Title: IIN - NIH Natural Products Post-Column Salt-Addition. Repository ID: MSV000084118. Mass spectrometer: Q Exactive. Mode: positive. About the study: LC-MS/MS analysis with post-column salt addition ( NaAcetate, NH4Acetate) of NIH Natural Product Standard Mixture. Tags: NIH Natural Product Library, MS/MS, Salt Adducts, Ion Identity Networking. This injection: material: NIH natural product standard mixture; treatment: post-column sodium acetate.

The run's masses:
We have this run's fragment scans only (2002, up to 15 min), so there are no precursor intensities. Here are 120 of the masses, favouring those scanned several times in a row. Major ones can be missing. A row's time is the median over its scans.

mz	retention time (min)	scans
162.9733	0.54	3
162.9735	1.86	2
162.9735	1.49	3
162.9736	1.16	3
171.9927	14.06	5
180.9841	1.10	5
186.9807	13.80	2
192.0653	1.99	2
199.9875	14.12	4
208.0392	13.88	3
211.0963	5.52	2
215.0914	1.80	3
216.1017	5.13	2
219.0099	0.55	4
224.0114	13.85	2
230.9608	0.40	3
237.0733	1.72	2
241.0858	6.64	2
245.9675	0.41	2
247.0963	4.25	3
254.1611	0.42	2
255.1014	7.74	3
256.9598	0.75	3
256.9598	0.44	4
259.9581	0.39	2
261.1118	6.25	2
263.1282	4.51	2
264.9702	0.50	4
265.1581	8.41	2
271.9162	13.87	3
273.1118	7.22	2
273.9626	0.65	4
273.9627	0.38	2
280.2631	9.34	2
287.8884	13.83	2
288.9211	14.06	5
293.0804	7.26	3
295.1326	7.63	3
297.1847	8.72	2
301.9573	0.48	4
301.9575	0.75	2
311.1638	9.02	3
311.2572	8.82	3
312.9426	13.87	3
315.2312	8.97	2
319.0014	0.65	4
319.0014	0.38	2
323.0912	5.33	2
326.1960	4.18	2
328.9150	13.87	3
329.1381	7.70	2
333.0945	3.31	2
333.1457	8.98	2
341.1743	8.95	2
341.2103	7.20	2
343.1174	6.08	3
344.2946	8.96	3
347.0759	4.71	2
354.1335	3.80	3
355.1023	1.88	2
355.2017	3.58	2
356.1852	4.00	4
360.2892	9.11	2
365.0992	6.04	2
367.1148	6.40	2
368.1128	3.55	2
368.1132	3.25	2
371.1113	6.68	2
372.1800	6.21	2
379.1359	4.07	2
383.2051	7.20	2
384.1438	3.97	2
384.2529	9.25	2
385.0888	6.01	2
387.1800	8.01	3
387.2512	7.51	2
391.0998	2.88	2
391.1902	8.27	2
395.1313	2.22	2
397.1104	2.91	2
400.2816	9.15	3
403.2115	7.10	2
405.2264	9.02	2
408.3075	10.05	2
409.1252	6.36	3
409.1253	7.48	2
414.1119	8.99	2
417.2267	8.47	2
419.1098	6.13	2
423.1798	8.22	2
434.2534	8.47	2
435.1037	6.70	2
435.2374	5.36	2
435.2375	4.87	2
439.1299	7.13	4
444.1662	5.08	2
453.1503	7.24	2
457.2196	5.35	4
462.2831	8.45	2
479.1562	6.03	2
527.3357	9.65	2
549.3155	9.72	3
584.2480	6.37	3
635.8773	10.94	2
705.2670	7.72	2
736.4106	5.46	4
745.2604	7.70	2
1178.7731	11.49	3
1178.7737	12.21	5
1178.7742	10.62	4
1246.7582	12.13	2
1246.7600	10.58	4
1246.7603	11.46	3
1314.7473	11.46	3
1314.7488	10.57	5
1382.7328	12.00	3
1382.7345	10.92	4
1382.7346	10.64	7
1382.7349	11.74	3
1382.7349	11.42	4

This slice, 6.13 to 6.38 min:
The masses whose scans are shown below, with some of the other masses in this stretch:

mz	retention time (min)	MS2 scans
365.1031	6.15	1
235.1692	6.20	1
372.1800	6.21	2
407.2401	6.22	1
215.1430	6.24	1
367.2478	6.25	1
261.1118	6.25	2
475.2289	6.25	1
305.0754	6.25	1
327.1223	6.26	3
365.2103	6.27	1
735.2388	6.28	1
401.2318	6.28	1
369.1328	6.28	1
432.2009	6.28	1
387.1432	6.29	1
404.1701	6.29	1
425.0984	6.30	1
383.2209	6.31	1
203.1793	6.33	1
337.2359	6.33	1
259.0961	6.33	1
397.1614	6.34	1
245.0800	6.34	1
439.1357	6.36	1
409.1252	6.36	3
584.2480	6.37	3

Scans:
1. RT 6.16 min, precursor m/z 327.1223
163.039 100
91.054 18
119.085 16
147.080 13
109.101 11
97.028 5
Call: 7-[(E)-3-methyl-4-(4-methyl-5-oxo-2H-furan-2-yl)but-2-enoxy]chromen-2-one, C19H18O5, [M+H]+, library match (level 2). SMILES C1=C(C)C(=O)OC1CC(C)=CCOc1ccc2ccc(=O)oc2c1 Regioisomers cannot be ruled out by MS2.
Peak assignments:
  m/z 163.039 C9H7O3+
  m/z 147.080 C10H11O+
  m/z 119.085 C9H11+
  m/z 109.101 C8H13+
  m/z 97.028 C5H5O2+
  m/z 91.054 C7H7+

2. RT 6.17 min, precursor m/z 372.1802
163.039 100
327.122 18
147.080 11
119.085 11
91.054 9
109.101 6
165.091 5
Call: Ion formula C21H26NO5+; adduct and structure open. Class: Coumarins and derivatives.
Peak assignments:
  m/z 327.122 C19H19O5+ (C2H7N lost)
  m/z 165.091 C10H13O2+
  m/z 163.039 C9H7O3+
  m/z 147.080 C10H11O+
  m/z 119.085 C9H11+
  m/z 109.101 C8H13+
  m/z 91.054 C7H7+

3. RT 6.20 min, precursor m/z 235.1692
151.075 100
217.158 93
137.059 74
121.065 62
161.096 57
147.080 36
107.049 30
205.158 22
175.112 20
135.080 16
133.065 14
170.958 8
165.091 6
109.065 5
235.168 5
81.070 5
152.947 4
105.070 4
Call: Ion formula C15H23O2+; adduct and structure open.
Peak assignments:
  m/z 235.168 C15H23O2+ (precursor)
  m/z 217.158 C15H21O+ (H2O lost)
  m/z 205.158 C14H21O+ (CH2O lost)
  m/z 175.112 C12H15O+ (C3H8O lost)
  m/z 165.091 C10H13O2+ (C5H10 lost)
  m/z 161.096 C11H13O+ (C4H10O lost)
  m/z 151.075 C9H11O2+ (C6H12 lost)
  m/z 147.080 C10H11O+ (C5H12O lost)
  m/z 137.059 C8H9O2+ (C7H14 lost)
  m/z 135.080 C9H11O+
  m/z 133.065 C9H9O+
  m/z 121.065 C8H9O+
  m/z 109.065 C7H9O+
  m/z 107.049 C7H7O+
  m/z 105.070 C8H9+
  m/z 81.070 C6H9+

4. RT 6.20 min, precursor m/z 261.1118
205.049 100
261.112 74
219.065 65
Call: Ion formula C15H17O4+; adduct and structure open. Class: Coumarins and derivatives.
Peak assignments:
  m/z 261.112 C15H17O4+ (precursor)
  m/z 219.065 C12H11O4+ (C3H6 lost)
  m/z 205.049 C11H9O4+ (C4H8 lost)

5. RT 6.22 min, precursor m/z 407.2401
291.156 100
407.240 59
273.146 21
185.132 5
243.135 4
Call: [M+Na]+, C21H36O6, CCCCCC(=O)OC1C=C(CO)C(O)(CO)C2(C)C(O)CCC(C)(C)C12, [4,5-dihydroxy-3,4-bis(hydroxymethyl)-4a,8,8-trimethyl-5,6,7,8a-tetrahydro-1H-naphthalen-1-yl] hexanoate [level 2].
Peak assignments:
  m/z 407.240 C21H36NaO6+ (precursor)
  m/z 291.156 C15H24NaO4+
  m/z 273.146 C15H22NaO3+
  m/z 243.135 C14H20NaO2+
  m/z 185.132 C14H17+

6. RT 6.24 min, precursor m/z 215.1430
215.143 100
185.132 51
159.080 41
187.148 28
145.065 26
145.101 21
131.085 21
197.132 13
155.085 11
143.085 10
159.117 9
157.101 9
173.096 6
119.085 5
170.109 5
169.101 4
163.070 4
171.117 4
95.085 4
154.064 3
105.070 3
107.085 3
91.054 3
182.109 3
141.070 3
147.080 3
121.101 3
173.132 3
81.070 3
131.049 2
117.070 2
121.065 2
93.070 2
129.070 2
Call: Ion formula C15H19O+; adduct and structure open.
Peak assignments:
  m/z 215.143 C15H19O+ (precursor)
  m/z 197.132 C15H17+ (H2O lost)
  m/z 187.148 C14H19+ (CO lost)
  m/z 185.132 C14H17+ (CH2O lost)
  m/z 173.132 C13H17+ (C2H2O lost)
  m/z 173.096 C12H13O+ (C3H6 lost)
  m/z 171.117 C13H15+ (C2H4O lost)
  m/z 170.109 C13H14+•
  m/z 169.101 C13H13+ (C2H6O lost)
  m/z 159.117 C12H15+ (C3H4O lost)
  m/z 159.080 C11H11O+ (C4H8 lost)
  m/z 157.101 C12H13+ (C3H6O lost)
  m/z 155.085 C12H11+ (C3H8O lost)
  m/z 147.080 C10H11O+ (C5H8 lost)
  m/z 145.101 C11H13+ (C4H6O lost)
  m/z 145.065 C10H9O+ (C5H10 lost)
  m/z 143.085 C11H11+ (C4H8O lost)
  m/z 141.070 C11H9+ (C4H10O lost)
  m/z 131.085 C10H11+ (C5H8O lost)
  m/z 131.049 C9H7O+ (C6H12 lost)
  m/z 129.070 C10H9+ (C5H10O lost)
  m/z 121.101 C9H13+ (C6H6O lost)
  m/z 121.065 C8H9O+ (C7H10 lost)
  m/z 119.085 C9H11+ (C6H8O lost)
  m/z 117.070 C9H9+ (C6H10O lost)
  m/z 107.085 C8H11+
  m/z 105.070 C8H9+
  m/z 95.085 C7H11+
  m/z 93.070 C7H9+
  m/z 91.054 C7H7+
  m/z 81.070 C6H9+

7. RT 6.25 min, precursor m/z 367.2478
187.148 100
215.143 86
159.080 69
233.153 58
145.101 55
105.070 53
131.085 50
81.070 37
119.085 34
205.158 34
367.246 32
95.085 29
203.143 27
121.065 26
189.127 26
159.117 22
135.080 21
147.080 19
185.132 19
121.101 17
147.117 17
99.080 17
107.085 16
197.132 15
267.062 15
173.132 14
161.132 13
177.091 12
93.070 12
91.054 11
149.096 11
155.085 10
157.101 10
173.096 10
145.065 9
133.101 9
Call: Likely formula C21H34O5 ([M+H]+, ion C21H35O5+).
Candidates, with the chance of each:
  21% Nanangenine F, CCCCCC(=O)OC1C=C(C)C(O)(C=O)C2(C)C(O)CCC(C)(C)C12 as [M+H]+
  15% CCCCCC(=O)OC1C=C(CO)C(O)(CO)C2(C)C(O)CCC(C)(C)C12 as [M+H-H2O]+
  4% CCCCCC(=O)OCC1(CO)CC(=CC=C(C(C)C)C(C)C)C(=O)O1 as [M+H]+
  4% CCCCCC(=O)OC1C=C(CO)C(O)(C=O)C2(C)CCCC(C)(C)C12 as [M+H]+ (in silico)
  56% something else
Peak assignments:
  m/z 367.246 C21H35O5+ (precursor)
  m/z 233.153 C15H21O2+
  m/z 205.158 C14H21O+
  m/z 203.143 C14H19O+
  m/z 197.132 C15H17+
  m/z 189.127 C13H17O+
  m/z 187.148 C14H19+
  m/z 185.132 C14H17+
  m/z 177.091 C11H13O2+
  m/z 173.132 C13H17+
  m/z 173.096 C12H13O+
  m/z 161.132 C12H17+
  m/z 159.117 C12H15+
  m/z 159.080 C11H11O+
  m/z 157.101 C12H13+
  m/z 155.085 C12H11+
  m/z 149.096 C10H13O+
  m/z 147.117 C11H15+
  m/z 147.080 C10H11O+
  m/z 145.101 C11H13+
  m/z 145.065 C10H9O+
  m/z 135.080 C9H11O+
  m/z 133.101 C10H13+
  m/z 131.085 C10H11+
  m/z 121.101 C9H13+
  m/z 121.065 C8H9O+
  m/z 119.085 C9H11+
  m/z 107.085 C8H11+
  m/z 105.070 C8H9+
  m/z 99.080 C6H11O+
  m/z 95.085 C7H11+
  m/z 93.070 C7H9+
  m/z 91.054 C7H7+
  m/z 81.070 C6H9+

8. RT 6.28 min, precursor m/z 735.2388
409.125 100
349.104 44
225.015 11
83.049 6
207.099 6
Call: Ion formula C40H40NaO12+; adduct and structure open. Class: Coumarins and derivatives.
Peak assignments:
  m/z 409.125 C21H22NaO7+
  m/z 349.104 C19H18NaO5+
  m/z 225.015 C11H6NaO4+
  m/z 207.099 C10H16NaO3+
  m/z 83.049 C5H7O+

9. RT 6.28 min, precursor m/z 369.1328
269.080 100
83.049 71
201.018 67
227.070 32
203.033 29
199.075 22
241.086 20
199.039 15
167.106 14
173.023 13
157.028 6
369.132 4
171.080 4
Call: Ion formula C21H21O6+; adduct and structure open.
Peak assignments:
  m/z 369.132 C21H21O6+ (precursor)
  m/z 269.080 C16H13O4+
  m/z 241.086 C15H13O3+
  m/z 227.070 C14H11O3+
  m/z 203.033 C11H7O4+
  m/z 199.075 C13H11O2+
  m/z 199.039 C12H7O3+
  m/z 171.080 C12H11O+
  m/z 167.106 C10H15O2+
  m/z 83.049 C5H7O+

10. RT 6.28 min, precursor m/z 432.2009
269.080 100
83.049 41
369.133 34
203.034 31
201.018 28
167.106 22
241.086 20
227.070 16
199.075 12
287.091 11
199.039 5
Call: Likely formula C23H26O7 ([M+NH4]+, ion C23H30NO7+). Class: Coumarins and derivatives.
Candidates for C23H26O7 [M+NH4]+, with the chance of each:
  17% CC=C(C)C(=O)OC(COc1c2occc2cc2ccc(=O)oc12)C(C)(C)OCC (in silico)
  83% something else
Peak assignments:
  m/z 369.133 C21H21O6+
  m/z 287.091 C16H15O5+
  m/z 269.080 C16H13O4+
  m/z 241.086 C15H13O3+
  m/z 227.070 C14H11O3+
  m/z 203.034 C11H7O4+
  m/z 199.075 C13H11O2+
  m/z 199.039 C12H7O3+
  m/z 167.106 C10H15O2+
  m/z 83.049 C5H7O+

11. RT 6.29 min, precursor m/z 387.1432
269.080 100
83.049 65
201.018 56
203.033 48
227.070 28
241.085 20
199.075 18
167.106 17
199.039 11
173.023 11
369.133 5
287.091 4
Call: [3-hydroxy-3-methyl-1-(7-oxofuro[3,2-g]chromen-9-yl)oxybutan-2-yl] (Z)-2-methylbut-2-enoate, C21H22O7, [M+H]+, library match (level 2). SMILES O(CC(OC(=O)C(C)=CC)C(C)(C)O)c1c2occc2cc2ccc(=O)oc12 The spectrum does not separate it from [3-hydroxy-2-methyl-4-(7-oxofuro[3,2-g]chromen-9-yl)oxybutan-2-yl] (Z)-2-methylbut-2-enoate (CC=C(C)C(=O)OC(C)(C)C(O)COc1c2occc2cc2ccc(=O)oc12).
Peak assignments:
  m/z 369.133 C21H21O6+ (H2O lost)
  m/z 287.091 C16H15O5+
  m/z 269.080 C16H13O4+
  m/z 241.085 C15H13O3+
  m/z 227.070 C14H11O3+
  m/z 203.033 C11H7O4+
  m/z 199.075 C13H11O2+
  m/z 199.039 C12H7O3+
  m/z 167.106 C10H15O2+
  m/z 83.049 C5H7O+

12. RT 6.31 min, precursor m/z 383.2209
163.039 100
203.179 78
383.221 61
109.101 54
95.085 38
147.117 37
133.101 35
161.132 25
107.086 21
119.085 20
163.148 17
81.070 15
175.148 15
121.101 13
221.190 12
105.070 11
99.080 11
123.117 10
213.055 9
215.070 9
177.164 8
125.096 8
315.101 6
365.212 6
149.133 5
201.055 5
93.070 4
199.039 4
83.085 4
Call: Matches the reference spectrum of 7-[(6-hydroxy-5,5,8a-trimethyl-2-methylidene-3,4,4a,6,7,8-hexahydro-1H-naphthalen-1-yl)methoxy]chromen-2-one. Formula C24H30O4, ion [M+H]+, structure C=C1CCC2C(C)(C)C(O)CCC2(C)C1COc1ccc2ccc(=O)oc2c1. The spectrum does not separate it from 7-[(6-hydroxy-2,5,5,8a-tetramethyl-1,4,4a,6,7,8-hexahydronaphthalen-1-yl)methoxy]chromen-2-one (CC1=CCC2C(C)(C)C(O)CCC2(C)C1COc1ccc2ccc(=O)oc2c1).
Peak assignments:
  m/z 383.221 C24H31O4+ (precursor)
  m/z 365.212 C24H29O3+ (H2O lost)
  m/z 215.070 C13H11O3+
  m/z 213.055 C13H9O3+
  m/z 203.179 C15H23+
  m/z 201.055 C12H9O3+
  m/z 199.039 C12H7O3+
  m/z 177.164 C13H21+
  m/z 175.148 C13H19+
  m/z 163.148 C12H19+
  m/z 163.039 C9H7O3+
  m/z 161.132 C12H17+
  m/z 147.117 C11H15+
  m/z 133.101 C10H13+
  m/z 123.117 C9H15+
  m/z 121.101 C9H13+
  m/z 119.085 C9H11+
  m/z 109.101 C8H13+
  m/z 107.086 C8H11+
  m/z 105.070 C8H9+
  m/z 95.085 C7H11+
  m/z 93.070 C7H9+
  m/z 83.085 C6H11+
  m/z 81.070 C6H9+

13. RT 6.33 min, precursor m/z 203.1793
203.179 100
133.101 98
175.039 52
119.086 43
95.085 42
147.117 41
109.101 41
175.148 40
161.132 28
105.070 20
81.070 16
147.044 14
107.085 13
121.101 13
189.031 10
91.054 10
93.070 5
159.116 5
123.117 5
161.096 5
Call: Ion formula C15H23+; adduct and structure open.
Peak assignments:
  m/z 203.179 C15H23+ (precursor)
  m/z 175.148 C13H19+ (C2H4 lost)
  m/z 161.132 C12H17+ (C3H6 lost)
  m/z 159.116 C12H15+ (C3H8 lost)
  m/z 147.117 C11H15+ (C4H8 lost)
  m/z 133.101 C10H13+ (C5H10 lost)
  m/z 123.117 C9H15+ (C6H8 lost)
  m/z 121.101 C9H13+ (C6H10 lost)
  m/z 119.086 C9H11+ (C6H12 lost)
  m/z 109.101 C8H13+ (C7H10 lost)
  m/z 107.085 C8H11+ (C7H12 lost)
  m/z 105.070 C8H9+ (C7H14 lost)
  m/z 95.085 C7H11+
  m/z 93.070 C7H9+
  m/z 91.054 C7H7+
  m/z 81.070 C6H9+

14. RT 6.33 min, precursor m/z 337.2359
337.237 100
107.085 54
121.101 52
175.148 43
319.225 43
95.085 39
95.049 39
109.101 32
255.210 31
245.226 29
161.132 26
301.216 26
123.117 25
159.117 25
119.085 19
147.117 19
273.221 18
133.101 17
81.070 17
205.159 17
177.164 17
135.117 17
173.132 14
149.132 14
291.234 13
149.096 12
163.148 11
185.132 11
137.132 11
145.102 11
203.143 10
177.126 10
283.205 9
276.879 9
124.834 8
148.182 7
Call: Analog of copalic acid (C=C1CCC2C(C)(C)CCCC2(C)C1CCC(C)=CC(=O)O); mass difference +31.9898, +O2. So [M+H]+ of C20H32O4. The link is tentative.
Peak assignments:
  m/z 337.237 C20H33O4+ (precursor)
  m/z 301.216 C20H29O2+ (2 H2O lost)
  m/z 245.226 C18H29+ (C2H4O4 lost)
  m/z 203.143 C14H19O+
  m/z 177.164 C13H21+
  m/z 175.148 C13H19+
  m/z 173.132 C13H17+
  m/z 163.148 C12H19+
  m/z 161.132 C12H17+
  m/z 159.117 C12H15+
  m/z 149.132 C11H17+
  m/z 147.117 C11H15+
  m/z 145.102 C11H13+
  m/z 137.132 C10H17+
  m/z 135.117 C10H15+
  m/z 133.101 C10H13+
  m/z 123.117 C9H15+
  m/z 121.101 C9H13+
  m/z 119.085 C9H11+
  m/z 109.101 C8H13+
  m/z 107.085 C8H11+
  m/z 95.085 C7H11+
  m/z 95.049 C6H7O+
  m/z 81.070 C6H9+

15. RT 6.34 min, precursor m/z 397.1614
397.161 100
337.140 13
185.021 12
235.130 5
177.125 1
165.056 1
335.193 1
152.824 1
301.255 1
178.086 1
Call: Likely formula C21H26O6 ([M+Na]+, ion C21H26NaO6+). Class: Coumarins and derivatives.
Candidates for C21H26O6 [M+Na]+, with the chance of each:
  10% CC(=O)OC(C)(C)C(O)CCC(C)=CCOc1ccc2ccc(=O)oc2c1 (in silico)
  9% CC(=O)OC(CCC(C)=CCOc1ccc2ccc(=O)oc2c1)C(C)(C)O (in silico)
  81% something else
Peak assignments:
  m/z 397.161 C21H26NaO6+ (precursor)
  m/z 337.140 C19H22NaO4+ (C2H4O2 lost)
  m/z 235.130 C12H20NaO3+
  m/z 185.021 C9H6NaO3+
  m/z 177.125 C10H18NaO+

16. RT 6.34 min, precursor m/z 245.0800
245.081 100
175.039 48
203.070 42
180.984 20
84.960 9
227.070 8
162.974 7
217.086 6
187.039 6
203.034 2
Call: Ion formula C14H13O4+; adduct and structure open. Class: Coumarins and derivatives.
Candidates for C14H12O4 [M+H]+, with the chance of each:
  7% C=C(C)C(=O)Cc1c(O)ccc2ccc(=O)oc12 (in silico)
  3% CC1(C)Oc2ccc3ccc(=O)oc3c2CC1=O
  90% something else
Peak assignments:
  m/z 245.081 C14H13O4+ (precursor)
  m/z 227.070 C14H11O3+ (H2O lost)
  m/z 217.086 C13H13O3+ (CO lost)
  m/z 203.070 C12H11O3+ (C2H2O lost)
  m/z 203.034 C11H7O4+ (C3H6 lost)
  m/z 187.039 C11H7O3+ (C3H6O lost)
  m/z 175.039 C10H7O3+ (C4H6O lost)

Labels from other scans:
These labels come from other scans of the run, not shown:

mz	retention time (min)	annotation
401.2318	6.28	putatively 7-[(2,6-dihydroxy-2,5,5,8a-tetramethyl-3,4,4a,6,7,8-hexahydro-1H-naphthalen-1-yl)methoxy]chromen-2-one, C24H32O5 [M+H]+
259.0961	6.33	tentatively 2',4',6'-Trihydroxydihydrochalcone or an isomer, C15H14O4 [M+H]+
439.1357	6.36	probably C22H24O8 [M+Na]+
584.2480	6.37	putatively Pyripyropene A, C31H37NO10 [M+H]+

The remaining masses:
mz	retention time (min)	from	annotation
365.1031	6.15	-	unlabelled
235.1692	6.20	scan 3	C15H23O2+
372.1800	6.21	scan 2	C21H26NO5+
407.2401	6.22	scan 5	putatively [4,5-dihydroxy-3,4-bis(hydroxymethyl)-4a,8,8-trimethyl-5,6,7,8a-tetrahydro-1H-naphthalen-1-yl] hexanoate, C21H36O6 [M+Na]+
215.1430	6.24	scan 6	C15H19O+
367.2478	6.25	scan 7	probably C21H34O5 [M+H]+
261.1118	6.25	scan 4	C15H17O4+
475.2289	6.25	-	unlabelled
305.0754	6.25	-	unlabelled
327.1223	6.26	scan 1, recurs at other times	putatively 7-[(E)-3-methyl-4-(4-methyl-5-oxo-2H-furan-2-yl)but-2-enoxy]chromen-2-one, C19H18O5 [M+H]+ (perhaps background, or a peak's tail)
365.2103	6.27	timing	probably [M+H-H2O]+ of the molecule that gives 383.2209 (C24H30O4)
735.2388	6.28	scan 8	C40H40NaO12+
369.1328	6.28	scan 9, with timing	probably [M+H-H2O]+ of the molecule that gives 387.1432 (C21H22O7)
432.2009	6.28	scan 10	probably C23H26O7 [M+NH4]+
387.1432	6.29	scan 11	putatively [3-hydroxy-3-methyl-1-(7-oxofuro[3,2-g]chromen-9-yl)oxybutan-2-yl] (Z)-2-methylbut-2-enoate or an isomer, C21H22O7 [M+H]+
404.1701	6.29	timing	probably [M+NH4]+ of the molecule that gives 387.1432 (C21H22O7)
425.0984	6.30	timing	probably [M+K]+ of the molecule that gives 387.1432 (C21H22O7)
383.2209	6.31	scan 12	putatively 7-[(6-hydroxy-5,5,8a-trimethyl-2-methylidene-3,4,4a,6,7,8-hexahydro-1H-naphthalen-1-yl)methoxy]chromen-2-one or an isomer, C24H30O4 [M+H]+
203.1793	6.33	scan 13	C15H23+
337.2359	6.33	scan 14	probably C20H32O4 [M+H]+
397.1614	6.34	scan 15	probably C21H26O6 [M+Na]+
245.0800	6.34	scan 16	C14H13O4+
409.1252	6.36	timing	probably [M+Na]+ of the molecule that gives 387.1432 (C21H22O7)

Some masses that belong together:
- At 6.29 min, 5 masses probably come from one molecule, putatively [3-hydroxy-3-methyl-1-(7-oxofuro[3,2-g]chromen-9-yl)oxybutan-2-yl] (Z)-2-methylbut-2-enoate or an isomer (C21H22O7): 387.1432 [M+H]+, 409.1252 [M+Na]+, 404.1701 [M+NH4]+, 425.0984 [M+K]+ and 369.1328 [M+H-H2O]+.
- At 6.31 min, 2 masses probably come from one molecule, putatively 7-[(6-hydroxy-5,5,8a-trimethyl-2-methylidene-3,4,4a,6,7,8-hexahydro-1H-naphthalen-1-yl)methoxy]chromen-2-one or an isomer (C24H30O4): 383.2209 [M+H]+ and 365.2103 [M+H-H2O]+.